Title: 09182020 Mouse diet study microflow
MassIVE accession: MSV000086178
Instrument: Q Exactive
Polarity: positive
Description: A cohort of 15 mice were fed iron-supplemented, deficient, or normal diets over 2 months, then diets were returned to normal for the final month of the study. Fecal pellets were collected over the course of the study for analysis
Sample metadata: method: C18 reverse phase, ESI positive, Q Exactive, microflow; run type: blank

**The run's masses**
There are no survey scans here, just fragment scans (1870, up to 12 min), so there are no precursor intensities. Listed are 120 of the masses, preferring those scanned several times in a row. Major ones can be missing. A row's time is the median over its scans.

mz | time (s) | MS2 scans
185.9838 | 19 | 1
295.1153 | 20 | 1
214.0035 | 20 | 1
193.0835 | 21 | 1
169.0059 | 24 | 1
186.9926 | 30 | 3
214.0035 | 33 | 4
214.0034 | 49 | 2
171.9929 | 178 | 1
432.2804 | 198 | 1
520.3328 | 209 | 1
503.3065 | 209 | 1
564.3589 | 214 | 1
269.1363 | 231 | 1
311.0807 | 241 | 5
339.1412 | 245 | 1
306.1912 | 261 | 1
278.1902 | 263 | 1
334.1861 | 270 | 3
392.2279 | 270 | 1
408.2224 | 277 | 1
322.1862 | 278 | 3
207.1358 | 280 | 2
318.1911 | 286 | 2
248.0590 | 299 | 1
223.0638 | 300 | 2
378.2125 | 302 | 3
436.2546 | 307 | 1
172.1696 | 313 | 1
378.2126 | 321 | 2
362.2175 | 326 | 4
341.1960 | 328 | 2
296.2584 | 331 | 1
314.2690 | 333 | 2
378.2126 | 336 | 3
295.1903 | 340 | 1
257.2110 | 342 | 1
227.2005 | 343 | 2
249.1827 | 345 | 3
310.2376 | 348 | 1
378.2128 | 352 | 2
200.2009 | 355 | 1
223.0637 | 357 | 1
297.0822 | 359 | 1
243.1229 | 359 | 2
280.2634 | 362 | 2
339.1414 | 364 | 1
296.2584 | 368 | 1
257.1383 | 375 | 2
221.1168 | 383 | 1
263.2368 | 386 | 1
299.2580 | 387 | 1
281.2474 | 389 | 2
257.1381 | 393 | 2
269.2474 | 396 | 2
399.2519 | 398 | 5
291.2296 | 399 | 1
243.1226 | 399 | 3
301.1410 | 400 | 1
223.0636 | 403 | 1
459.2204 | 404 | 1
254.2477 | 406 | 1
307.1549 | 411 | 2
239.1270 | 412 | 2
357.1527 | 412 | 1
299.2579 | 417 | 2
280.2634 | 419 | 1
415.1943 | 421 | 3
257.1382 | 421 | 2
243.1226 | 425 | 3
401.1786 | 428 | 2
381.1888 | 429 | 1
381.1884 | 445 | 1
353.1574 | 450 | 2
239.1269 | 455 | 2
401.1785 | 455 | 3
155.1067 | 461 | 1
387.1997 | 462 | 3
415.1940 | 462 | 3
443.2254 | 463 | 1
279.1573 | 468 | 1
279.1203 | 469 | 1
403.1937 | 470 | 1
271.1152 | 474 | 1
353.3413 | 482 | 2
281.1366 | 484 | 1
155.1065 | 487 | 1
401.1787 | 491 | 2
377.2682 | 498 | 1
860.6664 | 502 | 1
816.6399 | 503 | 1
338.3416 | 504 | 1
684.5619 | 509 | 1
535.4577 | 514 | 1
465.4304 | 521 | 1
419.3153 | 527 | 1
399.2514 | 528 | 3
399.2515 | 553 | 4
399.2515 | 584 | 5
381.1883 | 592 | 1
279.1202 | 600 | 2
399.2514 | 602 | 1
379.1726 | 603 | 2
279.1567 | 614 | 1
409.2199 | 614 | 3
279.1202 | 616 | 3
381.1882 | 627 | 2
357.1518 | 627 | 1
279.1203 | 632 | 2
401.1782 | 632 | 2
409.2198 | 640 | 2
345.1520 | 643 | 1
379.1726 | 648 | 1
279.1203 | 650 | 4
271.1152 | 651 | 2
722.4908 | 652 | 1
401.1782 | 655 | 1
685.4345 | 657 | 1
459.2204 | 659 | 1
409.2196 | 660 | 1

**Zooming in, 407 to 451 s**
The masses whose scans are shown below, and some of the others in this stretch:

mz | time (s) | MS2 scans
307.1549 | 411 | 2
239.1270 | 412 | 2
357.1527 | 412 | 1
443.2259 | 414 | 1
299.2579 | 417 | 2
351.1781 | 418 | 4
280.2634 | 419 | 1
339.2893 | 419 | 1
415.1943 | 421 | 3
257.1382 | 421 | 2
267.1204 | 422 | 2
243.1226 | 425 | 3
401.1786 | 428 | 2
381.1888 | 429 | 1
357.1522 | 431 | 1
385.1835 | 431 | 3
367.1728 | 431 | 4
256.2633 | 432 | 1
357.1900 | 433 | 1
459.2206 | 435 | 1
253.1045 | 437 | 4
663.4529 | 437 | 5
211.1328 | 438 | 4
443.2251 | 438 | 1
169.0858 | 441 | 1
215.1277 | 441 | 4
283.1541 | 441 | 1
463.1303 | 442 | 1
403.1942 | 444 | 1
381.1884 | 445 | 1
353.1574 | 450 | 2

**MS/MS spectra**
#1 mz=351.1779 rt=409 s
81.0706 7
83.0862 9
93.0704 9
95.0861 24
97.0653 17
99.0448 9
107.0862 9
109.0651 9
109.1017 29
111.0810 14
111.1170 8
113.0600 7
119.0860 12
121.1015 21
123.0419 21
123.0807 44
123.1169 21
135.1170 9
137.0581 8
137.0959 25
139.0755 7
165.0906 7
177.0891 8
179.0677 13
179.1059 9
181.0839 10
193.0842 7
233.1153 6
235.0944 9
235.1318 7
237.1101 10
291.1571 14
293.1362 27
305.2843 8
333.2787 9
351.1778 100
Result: Tentative composition C17H28NaO6+. This ion alone may not settle the call.
Peak formulas, by exact mass:
351.1778 precursor
293.1362 C14H22NaO5+
291.1571 C15H24NaO4+
237.1101 C11H18NaO4+
235.1318 C12H20NaO3+
235.0944 C11H16NaO4+
233.1153 C12H18NaO3+
193.0842 C9H14NaO3+
181.0839 C8H14NaO3+
179.0677 C8H12NaO3+
177.0891 C9H14NaO2+
165.0906 C10H13O2+
139.0755 C8H11O2+
135.1170 C10H15+
119.0860 C9H11+
113.0600 C6H9O2+
111.1170 C8H15+
111.0810 C7H11O+
109.1017 C8H13+
109.0651 C7H9O+
107.0862 C8H11+
99.0448 C5H7O2+
97.0653 C6H9O+
95.0861 C7H11+
93.0704 C7H9+
83.0862 C6H11+
81.0706 C6H9+

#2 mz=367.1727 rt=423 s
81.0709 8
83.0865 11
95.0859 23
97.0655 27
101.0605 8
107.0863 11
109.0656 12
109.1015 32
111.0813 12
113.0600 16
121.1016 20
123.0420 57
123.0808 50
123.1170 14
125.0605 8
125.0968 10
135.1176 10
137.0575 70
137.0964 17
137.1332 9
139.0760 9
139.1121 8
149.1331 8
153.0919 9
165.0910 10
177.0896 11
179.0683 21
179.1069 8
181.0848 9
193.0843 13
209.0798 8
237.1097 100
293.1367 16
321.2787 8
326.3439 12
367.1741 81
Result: Tentative composition C17H28NaO7+.
Peak formulas, by exact mass:
367.1741 precursor
293.1367 C14H22NaO5+
237.1097 C11H18NaO4+
209.0798 C9H14NaO4+
193.0843 C9H14NaO3+
181.0848 C8H14NaO3+
179.0683 C8H12NaO3+
177.0896 C9H14NaO2+
165.0910 C10H13O2+
153.0919 C9H13O2+
149.1331 C11H17+
139.1121 C9H15O+
139.0760 C8H11O2+
137.1332 C10H17+
135.1176 C10H15+
125.0968 C8H13O+
125.0605 C7H9O2+
113.0600 C6H9O2+
111.0813 C7H11O+
109.1015 C8H13+
109.0656 C7H9O+
107.0863 C8H11+
101.0605 C5H9O2+
97.0655 C6H9O+
95.0859 C7H11+
83.0865 C6H11+
81.0709 C6H9+

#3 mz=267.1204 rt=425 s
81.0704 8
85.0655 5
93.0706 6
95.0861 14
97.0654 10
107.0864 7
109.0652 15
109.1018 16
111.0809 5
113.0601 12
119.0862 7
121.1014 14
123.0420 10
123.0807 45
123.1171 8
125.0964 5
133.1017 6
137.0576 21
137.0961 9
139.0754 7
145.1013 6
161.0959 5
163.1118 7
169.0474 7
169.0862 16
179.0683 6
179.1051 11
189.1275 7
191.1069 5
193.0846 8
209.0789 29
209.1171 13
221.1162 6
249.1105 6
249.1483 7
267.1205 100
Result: Ion C12H20NaO5+, likely [M+Na]+ of C12H20O5; structure open.
Peak formulas, by exact mass:
267.1205 precursor
249.1105 C12H18NaO4+
221.1162 C11H18NaO3+
209.1171 C12H17O3+
209.0789 C9H14NaO4+
193.0846 C9H14NaO3+
191.1069 C12H15O2+
179.0683 C8H12NaO3+
169.0862 C9H13O3+
169.0474 C6H10NaO4+
163.1118 C11H15O+
161.0959 C11H13O+
145.1013 C11H13+
139.0754 C8H11O2+
133.1017 C10H13+
125.0964 C8H13O+
119.0862 C9H11+
113.0601 C6H9O2+
111.0809 C7H11O+
109.1018 C8H13+
109.0652 C7H9O+
107.0864 C8H11+
97.0654 C6H9O+
95.0861 C7H11+
93.0706 C7H9+
85.0655 C5H9O+
81.0704 C6H9+

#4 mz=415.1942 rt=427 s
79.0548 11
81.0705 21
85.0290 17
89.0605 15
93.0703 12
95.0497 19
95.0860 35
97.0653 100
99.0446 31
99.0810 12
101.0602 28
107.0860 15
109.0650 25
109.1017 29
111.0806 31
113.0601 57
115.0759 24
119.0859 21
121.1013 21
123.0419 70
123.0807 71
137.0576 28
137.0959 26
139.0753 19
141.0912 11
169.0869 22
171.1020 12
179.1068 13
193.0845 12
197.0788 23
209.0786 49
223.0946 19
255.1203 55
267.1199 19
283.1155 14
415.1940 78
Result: Ion C18H32NaO9+, likely [M+Na]+ of C18H32O9; structure open. This scan alone may not settle the call.
Peak formulas, by exact mass:
415.1940 precursor
283.1155 C12H20NaO6+
267.1199 C12H20NaO5+
255.1203 C11H20NaO5+
223.0946 C10H16NaO4+
209.0786 C9H14NaO4+
197.0788 C8H14NaO4+
193.0845 C9H14NaO3+
171.1020 C9H15O3+
169.0869 C9H13O3+
141.0912 C8H13O2+
139.0753 C8H11O2+
119.0859 C9H11+
115.0759 C6H11O2+
113.0601 C6H9O2+
111.0806 C7H11O+
109.1017 C8H13+
109.0650 C7H9O+
107.0860 C8H11+
101.0602 C5H9O2+
99.0810 C6H11O+
99.0446 C5H7O2+
97.0653 C6H9O+
95.0860 C7H11+
95.0497 C6H7O+
93.0703 C7H9+
89.0605 C4H9O2+
85.0290 C4H5O2+
81.0705 C6H9+
79.0548 C6H7+

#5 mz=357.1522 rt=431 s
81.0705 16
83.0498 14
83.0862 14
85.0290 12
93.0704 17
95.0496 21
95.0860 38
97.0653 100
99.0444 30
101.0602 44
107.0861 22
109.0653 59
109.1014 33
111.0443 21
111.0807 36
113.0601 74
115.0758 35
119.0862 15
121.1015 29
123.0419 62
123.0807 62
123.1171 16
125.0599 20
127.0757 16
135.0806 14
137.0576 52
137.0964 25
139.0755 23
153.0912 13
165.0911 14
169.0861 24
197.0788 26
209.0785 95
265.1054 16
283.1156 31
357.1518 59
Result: Tentative composition C15H26NaO8+. This ion alone may not settle the call.
Peak formulas, by exact mass:
357.1518 precursor
283.1156 C12H20NaO6+
265.1054 C12H18NaO5+
209.0785 C9H14NaO4+
197.0788 C8H14NaO4+
169.0861 C9H13O3+
165.0911 C10H13O2+
153.0912 C9H13O2+
139.0755 C8H11O2+
135.0806 C9H11O+
127.0757 C7H11O2+
125.0599 C7H9O2+
119.0862 C9H11+
115.0758 C6H11O2+
113.0601 C6H9O2+
111.0807 C7H11O+
111.0443 C6H7O2+
109.1014 C8H13+
109.0653 C7H9O+
107.0861 C8H11+
101.0602 C5H9O2+
99.0444 C5H7O2+
97.0653 C6H9O+
95.0860 C7H11+
95.0496 C6H7O+
93.0704 C7H9+
85.0290 C4H5O2+
83.0862 C6H11+
83.0498 C5H7O+
81.0705 C6H9+

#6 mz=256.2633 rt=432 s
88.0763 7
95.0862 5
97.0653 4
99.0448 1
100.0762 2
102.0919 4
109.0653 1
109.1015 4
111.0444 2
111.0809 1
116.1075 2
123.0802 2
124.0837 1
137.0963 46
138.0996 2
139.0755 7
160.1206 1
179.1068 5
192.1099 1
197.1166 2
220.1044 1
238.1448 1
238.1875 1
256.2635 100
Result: Ion formula C16H34NO+; adduct and structure open.

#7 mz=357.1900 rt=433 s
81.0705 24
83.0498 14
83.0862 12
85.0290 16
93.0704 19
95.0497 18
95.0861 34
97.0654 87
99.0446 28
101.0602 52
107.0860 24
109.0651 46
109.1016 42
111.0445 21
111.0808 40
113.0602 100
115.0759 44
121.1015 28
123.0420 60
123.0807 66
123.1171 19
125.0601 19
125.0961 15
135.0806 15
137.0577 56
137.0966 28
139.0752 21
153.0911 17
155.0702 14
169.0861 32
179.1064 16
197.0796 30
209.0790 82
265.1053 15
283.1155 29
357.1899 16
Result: By mass alone: 155.0702 C8H11O3+, 135.0806 C9H11O+, 125.0961 C8H13O+, 125.0601 C7H9O2+, 115.0759 C6H11O2+, 113.0602 C6H9O2+, 111.0808 C7H11O+, 111.0445 C6H7O2+, 109.1016 C8H13+, 109.0651 C7H9O+, 107.0860 C8H11+, 101.0602 C5H9O2+, 99.0446 C5H7O2+, 97.0654 C6H9O+, 95.0861 C7H11+, 95.0497 C6H7O+, 93.0704 C7H9+, 85.0290 C4H5O2+, 83.0862 C6H11+, 83.0498 C5H7O+, 81.0705 C6H9+.

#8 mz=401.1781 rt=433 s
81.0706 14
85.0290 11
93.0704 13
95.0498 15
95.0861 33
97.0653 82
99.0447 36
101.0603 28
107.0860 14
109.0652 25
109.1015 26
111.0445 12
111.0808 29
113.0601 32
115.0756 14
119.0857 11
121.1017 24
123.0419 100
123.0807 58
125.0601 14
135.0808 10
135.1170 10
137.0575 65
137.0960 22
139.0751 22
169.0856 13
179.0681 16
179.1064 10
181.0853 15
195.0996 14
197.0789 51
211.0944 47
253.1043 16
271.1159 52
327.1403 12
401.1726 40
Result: Tentative composition C17H30NaO9+.
Peak formulas, by exact mass:
271.1159 C11H20NaO6+
253.1043 C11H18NaO5+
211.0944 C9H16NaO4+
197.0789 C8H14NaO4+
195.0996 C9H16NaO3+
179.0681 C8H12NaO3+
169.0856 C9H13O3+
139.0751 C8H11O2+
135.1170 C10H15+
135.0808 C9H11O+
125.0601 C7H9O2+
119.0857 C9H11+
115.0756 C6H11O2+
113.0601 C6H9O2+
111.0808 C7H11O+
111.0445 C6H7O2+
109.1015 C8H13+
109.0652 C7H9O+
107.0860 C8H11+
101.0603 C5H9O2+
99.0447 C5H7O2+
97.0653 C6H9O+
95.0861 C7H11+
95.0498 C6H7O+
93.0704 C7H9+
85.0290 C4H5O2+
81.0706 C6H9+

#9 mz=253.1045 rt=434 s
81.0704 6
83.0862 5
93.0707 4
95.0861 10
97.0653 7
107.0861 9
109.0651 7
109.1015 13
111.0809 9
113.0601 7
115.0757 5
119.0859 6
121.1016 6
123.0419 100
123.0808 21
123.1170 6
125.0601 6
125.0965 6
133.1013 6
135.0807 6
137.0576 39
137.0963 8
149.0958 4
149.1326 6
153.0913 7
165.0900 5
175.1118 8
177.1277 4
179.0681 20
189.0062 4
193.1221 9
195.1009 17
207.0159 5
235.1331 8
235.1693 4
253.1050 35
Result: Tentative composition C11H18NaO5+.
Peak formulas, by exact mass:
253.1050 precursor
179.0681 C8H12NaO3+
153.0913 C9H13O2+
135.0807 C9H11O+
133.1013 C10H13+
125.0965 C8H13O+
125.0601 C7H9O2+
119.0859 C9H11+
115.0757 C6H11O2+
113.0601 C6H9O2+
111.0809 C7H11O+
109.1015 C8H13+
109.0651 C7H9O+
107.0861 C8H11+
97.0653 C6H9O+
95.0861 C7H11+
93.0707 C7H9+
83.0862 C6H11+
81.0704 C6H9+

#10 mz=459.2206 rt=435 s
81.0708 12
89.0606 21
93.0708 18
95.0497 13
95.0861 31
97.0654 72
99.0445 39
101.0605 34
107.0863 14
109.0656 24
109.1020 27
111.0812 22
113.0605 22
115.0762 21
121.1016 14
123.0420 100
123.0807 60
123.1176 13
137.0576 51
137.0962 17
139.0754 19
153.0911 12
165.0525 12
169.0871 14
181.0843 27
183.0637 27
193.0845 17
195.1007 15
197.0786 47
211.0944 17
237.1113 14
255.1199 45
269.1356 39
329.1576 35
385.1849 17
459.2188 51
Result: Tentative composition C20H36NaO10+. This ion alone may not settle the call.
Peak formulas, by exact mass:
459.2188 precursor
385.1849 C17H30NaO8+
329.1576 C14H26NaO7+
269.1356 C12H22NaO5+
255.1199 C11H20NaO5+
211.0944 C9H16NaO4+
197.0786 C8H14NaO4+
193.0845 C9H14NaO3+
183.0637 C7H12NaO4+
181.0843 C8H14NaO3+
169.0871 C9H13O3+
165.0525 C7H10NaO3+
153.0911 C9H13O2+
139.0754 C8H11O2+
115.0762 C6H11O2+
113.0605 C6H9O2+
111.0812 C7H11O+
109.1020 C8H13+
109.0656 C7H9O+
107.0863 C8H11+
101.0605 C5H9O2+
99.0445 C5H7O2+
97.0654 C6H9O+
95.0861 C7H11+
95.0497 C6H7O+
93.0708 C7H9+
89.0606 C4H9O2+
81.0708 C6H9+

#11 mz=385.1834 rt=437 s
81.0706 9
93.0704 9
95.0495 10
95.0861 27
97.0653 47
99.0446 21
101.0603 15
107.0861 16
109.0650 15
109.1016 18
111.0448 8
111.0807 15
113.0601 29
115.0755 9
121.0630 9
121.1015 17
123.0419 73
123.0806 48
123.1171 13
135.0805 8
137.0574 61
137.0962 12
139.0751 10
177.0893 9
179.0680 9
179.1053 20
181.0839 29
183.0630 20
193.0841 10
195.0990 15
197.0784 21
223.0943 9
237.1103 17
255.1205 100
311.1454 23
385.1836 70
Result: Tentative composition C17H30NaO8+. This ion alone may not settle the call.
Peak formulas, by exact mass:
385.1836 precursor
255.1205 C11H20NaO5+
237.1103 C11H18NaO4+
223.0943 C10H16NaO4+
197.0784 C8H14NaO4+
195.0990 C9H16NaO3+
193.0841 C9H14NaO3+
183.0630 C7H12NaO4+
181.0839 C8H14NaO3+
179.0680 C8H12NaO3+
177.0893 C9H14NaO2+
139.0751 C8H11O2+
135.0805 C9H11O+
121.0630 C6H10NaO+
115.0755 C6H11O2+
113.0601 C6H9O2+
111.0807 C7H11O+
111.0448 C6H7O2+
109.1016 C8H13+
109.0650 C7H9O+
107.0861 C8H11+
101.0603 C5H9O2+
99.0446 C5H7O2+
97.0653 C6H9O+
95.0861 C7H11+
95.0495 C6H7O+
93.0704 C7H9+
81.0706 C6H9+

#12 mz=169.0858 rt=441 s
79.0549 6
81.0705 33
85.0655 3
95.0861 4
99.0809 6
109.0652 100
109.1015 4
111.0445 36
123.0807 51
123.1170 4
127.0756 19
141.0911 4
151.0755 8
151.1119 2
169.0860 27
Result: Ion formula C9H13O3+; adduct and structure open.
Peak formulas, by exact mass:
169.0860 precursor
151.0755 C9H11O2+
127.0756 C7H11O2+
111.0445 C6H7O2+
109.0652 C7H9O+
99.0809 C6H11O+
95.0861 C7H11+
81.0705 C6H9+
79.0549 C6H7+

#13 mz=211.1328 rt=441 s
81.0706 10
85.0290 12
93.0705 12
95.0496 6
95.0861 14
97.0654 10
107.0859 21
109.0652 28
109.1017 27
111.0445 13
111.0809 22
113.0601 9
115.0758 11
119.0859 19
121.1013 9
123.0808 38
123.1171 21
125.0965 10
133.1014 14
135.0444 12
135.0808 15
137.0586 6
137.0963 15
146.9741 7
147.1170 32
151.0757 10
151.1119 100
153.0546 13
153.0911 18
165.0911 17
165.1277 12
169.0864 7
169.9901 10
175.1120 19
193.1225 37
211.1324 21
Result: Ion C12H19O3+, likely [M+H]+ of C12H18O3; structure open.
Peak formulas, by exact mass:
211.1324 precursor
193.1225 C12H17O2+
175.1120 C12H15O+
169.0864 C9H13O3+
165.1277 C11H17O+
165.0911 C10H13O2+
153.0911 C9H13O2+
153.0546 C8H9O3+
151.1119 C10H15O+
151.0757 C9H11O2+
147.1170 C11H15+
135.0808 C9H11O+
133.1014 C10H13+
125.0965 C8H13O+
119.0859 C9H11+
115.0758 C6H11O2+
113.0601 C6H9O2+
111.0809 C7H11O+
111.0445 C6H7O2+
109.1017 C8H13+
109.0652 C7H9O+
107.0859 C8H11+
97.0654 C6H9O+
95.0861 C7H11+
95.0496 C6H7O+
93.0705 C7H9+
85.0290 C4H5O2+
81.0706 C6H9+

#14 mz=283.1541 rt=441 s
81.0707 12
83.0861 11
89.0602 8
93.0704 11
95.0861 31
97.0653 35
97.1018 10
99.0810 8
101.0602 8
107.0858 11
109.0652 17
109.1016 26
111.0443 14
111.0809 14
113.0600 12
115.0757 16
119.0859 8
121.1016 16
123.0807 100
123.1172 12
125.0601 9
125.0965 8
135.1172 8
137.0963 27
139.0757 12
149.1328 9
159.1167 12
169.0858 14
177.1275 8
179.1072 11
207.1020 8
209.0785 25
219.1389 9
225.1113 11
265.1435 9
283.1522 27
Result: Ion C15H23O5+, likely [M+H]+ of C15H22O5; structure open.
Ranked candidates for C15H22O5 [M+H]+:
0.35 artemisinin, CC1CCC2C(C)C(=O)OC3OC4(C)CCC1C32OO4
0.09 CC(C=CC1(O)C2(C)COC1(C)CC(O)C2)=CC(=O)O
0.05 CC1CCC23OOC(C)(O2)C2OC3(C1)C(C)C(=O)C2C
0.51 other
Peak formulas, by exact mass:
283.1522 precursor
265.1435 C15H21O4+
219.1389 C14H19O2+
207.1020 C12H15O3+
177.1275 C12H17O+
169.0858 C9H13O3+
159.1167 C12H15+
149.1328 C11H17+
139.0757 C8H11O2+
135.1172 C10H15+
125.0965 C8H13O+
125.0601 C7H9O2+
119.0859 C9H11+
115.0757 C6H11O2+
113.0600 C6H9O2+
111.0809 C7H11O+
111.0443 C6H7O2+
109.1016 C8H13+
109.0652 C7H9O+
107.0858 C8H11+
101.0602 C5H9O2+
99.0810 C6H11O+
97.1018 C7H13+
97.0653 C6H9O+
95.0861 C7H11+
93.0704 C7H9+
89.0602 C4H9O2+
83.0861 C6H11+
81.0707 C6H9+

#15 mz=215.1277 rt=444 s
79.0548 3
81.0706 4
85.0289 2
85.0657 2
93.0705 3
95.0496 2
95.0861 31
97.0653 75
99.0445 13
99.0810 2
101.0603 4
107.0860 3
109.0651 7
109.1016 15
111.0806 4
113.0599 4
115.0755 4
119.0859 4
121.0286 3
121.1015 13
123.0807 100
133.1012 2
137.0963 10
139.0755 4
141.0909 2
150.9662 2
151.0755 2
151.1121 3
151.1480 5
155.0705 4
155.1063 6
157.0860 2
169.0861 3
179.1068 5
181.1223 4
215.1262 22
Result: Ion formula C11H19O4+; adduct and structure open.
Peak formulas, by exact mass:
215.1262 precursor
155.1063 C9H15O2+
139.0755 C8H11O2+
119.0859 C9H11+
111.0806 C7H11O+
109.1016 C8H13+
109.0651 C7H9O+
101.0603 C5H9O2+
99.0445 C5H7O2+
97.0653 C6H9O+
95.0861 C7H11+

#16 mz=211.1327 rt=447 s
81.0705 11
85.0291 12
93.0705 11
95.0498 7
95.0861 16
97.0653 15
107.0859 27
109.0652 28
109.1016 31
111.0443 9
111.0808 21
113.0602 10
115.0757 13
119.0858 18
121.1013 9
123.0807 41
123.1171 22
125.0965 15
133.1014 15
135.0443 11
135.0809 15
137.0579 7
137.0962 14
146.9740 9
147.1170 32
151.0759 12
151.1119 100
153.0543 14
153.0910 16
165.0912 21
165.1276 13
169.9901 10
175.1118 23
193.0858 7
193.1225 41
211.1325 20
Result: Ion C12H19O3+, likely [M+H]+ of C12H18O3; structure open.
Peak formulas, by exact mass:
211.1325 precursor
193.1225 C12H17O2+
175.1118 C12H15O+
165.1276 C11H17O+
165.0912 C10H13O2+
153.0910 C9H13O2+
153.0543 C8H9O3+
151.1119 C10H15O+
151.0759 C9H11O2+
147.1170 C11H15+
135.0809 C9H11O+
133.1014 C10H13+
125.0965 C8H13O+
119.0858 C9H11+
115.0757 C6H11O2+
113.0602 C6H9O2+
111.0808 C7H11O+
111.0443 C6H7O2+
109.1016 C8H13+
109.0652 C7H9O+
107.0859 C8H11+
97.0653 C6H9O+
95.0861 C7H11+
95.0498 C6H7O+
93.0705 C7H9+
85.0291 C4H5O2+
81.0705 C6H9+

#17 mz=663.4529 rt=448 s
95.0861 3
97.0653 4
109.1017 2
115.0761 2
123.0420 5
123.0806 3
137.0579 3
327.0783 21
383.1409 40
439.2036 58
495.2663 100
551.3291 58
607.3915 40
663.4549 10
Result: [M+H]+ of C42H63O4P. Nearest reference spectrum Tris(2,4-di-tert-butylphenyl)phosphate, CC(C)(C)c1ccc(OP(=O)(Oc2ccc(C(C)(C)C)cc2C(C)(C)C)Oc2ccc(C(C)(C)C)cc2C(C)(C)C)c(C(C)(C)C)c1; the fit is partial, so an isomer is as likely. Class: Organic phosphoric acids and derivatives.
Peak formulas, by exact mass:
663.4549 precursor
607.3915 C38H56O4P+
551.3291 C34H48O4P+
495.2663 C30H40O4P+
439.2036 C26H32O4P+
383.1409 C22H24O4P+

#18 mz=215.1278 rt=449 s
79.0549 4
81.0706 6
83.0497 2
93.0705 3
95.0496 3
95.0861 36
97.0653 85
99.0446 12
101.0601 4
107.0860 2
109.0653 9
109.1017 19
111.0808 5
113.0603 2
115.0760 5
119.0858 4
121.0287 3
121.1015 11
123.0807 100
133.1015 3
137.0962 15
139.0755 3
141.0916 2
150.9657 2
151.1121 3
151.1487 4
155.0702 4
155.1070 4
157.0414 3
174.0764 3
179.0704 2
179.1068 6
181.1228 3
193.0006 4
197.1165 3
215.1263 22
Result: Ion formula C11H19O4+; adduct and structure open.
Peak formulas, by exact mass:
215.1263 precursor
155.1070 C9H15O2+
155.0702 C8H11O3+
119.0858 C9H11+
115.0760 C6H11O2+
111.0808 C7H11O+
109.1017 C8H13+
109.0653 C7H9O+
99.0446 C5H7O2+
97.0653 C6H9O+
95.0861 C7H11+
81.0706 C6H9+
79.0549 C6H7+

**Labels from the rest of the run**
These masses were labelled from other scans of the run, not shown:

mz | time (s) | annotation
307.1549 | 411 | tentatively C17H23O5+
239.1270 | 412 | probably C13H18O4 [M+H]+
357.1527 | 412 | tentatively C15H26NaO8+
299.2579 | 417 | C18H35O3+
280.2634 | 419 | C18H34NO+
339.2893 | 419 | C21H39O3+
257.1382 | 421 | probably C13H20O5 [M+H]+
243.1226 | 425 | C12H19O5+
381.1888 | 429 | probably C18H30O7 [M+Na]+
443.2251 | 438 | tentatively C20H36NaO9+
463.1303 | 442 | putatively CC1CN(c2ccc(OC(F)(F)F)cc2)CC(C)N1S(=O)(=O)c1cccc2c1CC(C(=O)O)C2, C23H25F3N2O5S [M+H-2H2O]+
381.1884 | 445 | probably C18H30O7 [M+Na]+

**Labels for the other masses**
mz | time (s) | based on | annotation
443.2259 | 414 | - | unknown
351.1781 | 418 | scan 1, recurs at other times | tentatively C17H28NaO6+ (perhaps background, or a peak's tail)
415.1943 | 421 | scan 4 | probably C18H32O9 [M+Na]+
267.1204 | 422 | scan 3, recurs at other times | probably C12H20O5 [M+Na]+ (perhaps background, or a peak's tail)
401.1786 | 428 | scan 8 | tentatively C17H30NaO9+
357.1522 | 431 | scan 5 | tentatively C15H26NaO8+
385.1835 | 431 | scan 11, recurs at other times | tentatively C17H30NaO8+ (perhaps background, or a peak's tail)
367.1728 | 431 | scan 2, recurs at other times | tentatively C17H28NaO7+ (perhaps background, or a peak's tail)
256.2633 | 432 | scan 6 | probably C16H34NO+
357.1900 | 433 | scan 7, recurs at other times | unknown (perhaps background, or a peak's tail)
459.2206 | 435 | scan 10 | tentatively C20H36NaO10+
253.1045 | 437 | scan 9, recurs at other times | tentatively C11H18NaO5+ (perhaps background, or a peak's tail)
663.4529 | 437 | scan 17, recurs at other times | tentatively Tris(2,4-di-tert-butylphenyl)phosphate or an isomer, C42H63O4P [M+H]+, usually a lab contaminant (perhaps background, or a peak's tail)
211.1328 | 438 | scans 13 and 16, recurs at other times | probably C12H18O3 [M+H]+ (perhaps background, or a peak's tail)
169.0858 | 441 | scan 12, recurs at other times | C9H13O3+ (perhaps background, or a peak's tail)
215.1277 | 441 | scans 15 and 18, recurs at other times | C11H19O4+ (perhaps background, or a peak's tail)
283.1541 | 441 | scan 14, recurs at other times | probably C15H22O5 [M+H]+ (perhaps background, or a peak's tail)
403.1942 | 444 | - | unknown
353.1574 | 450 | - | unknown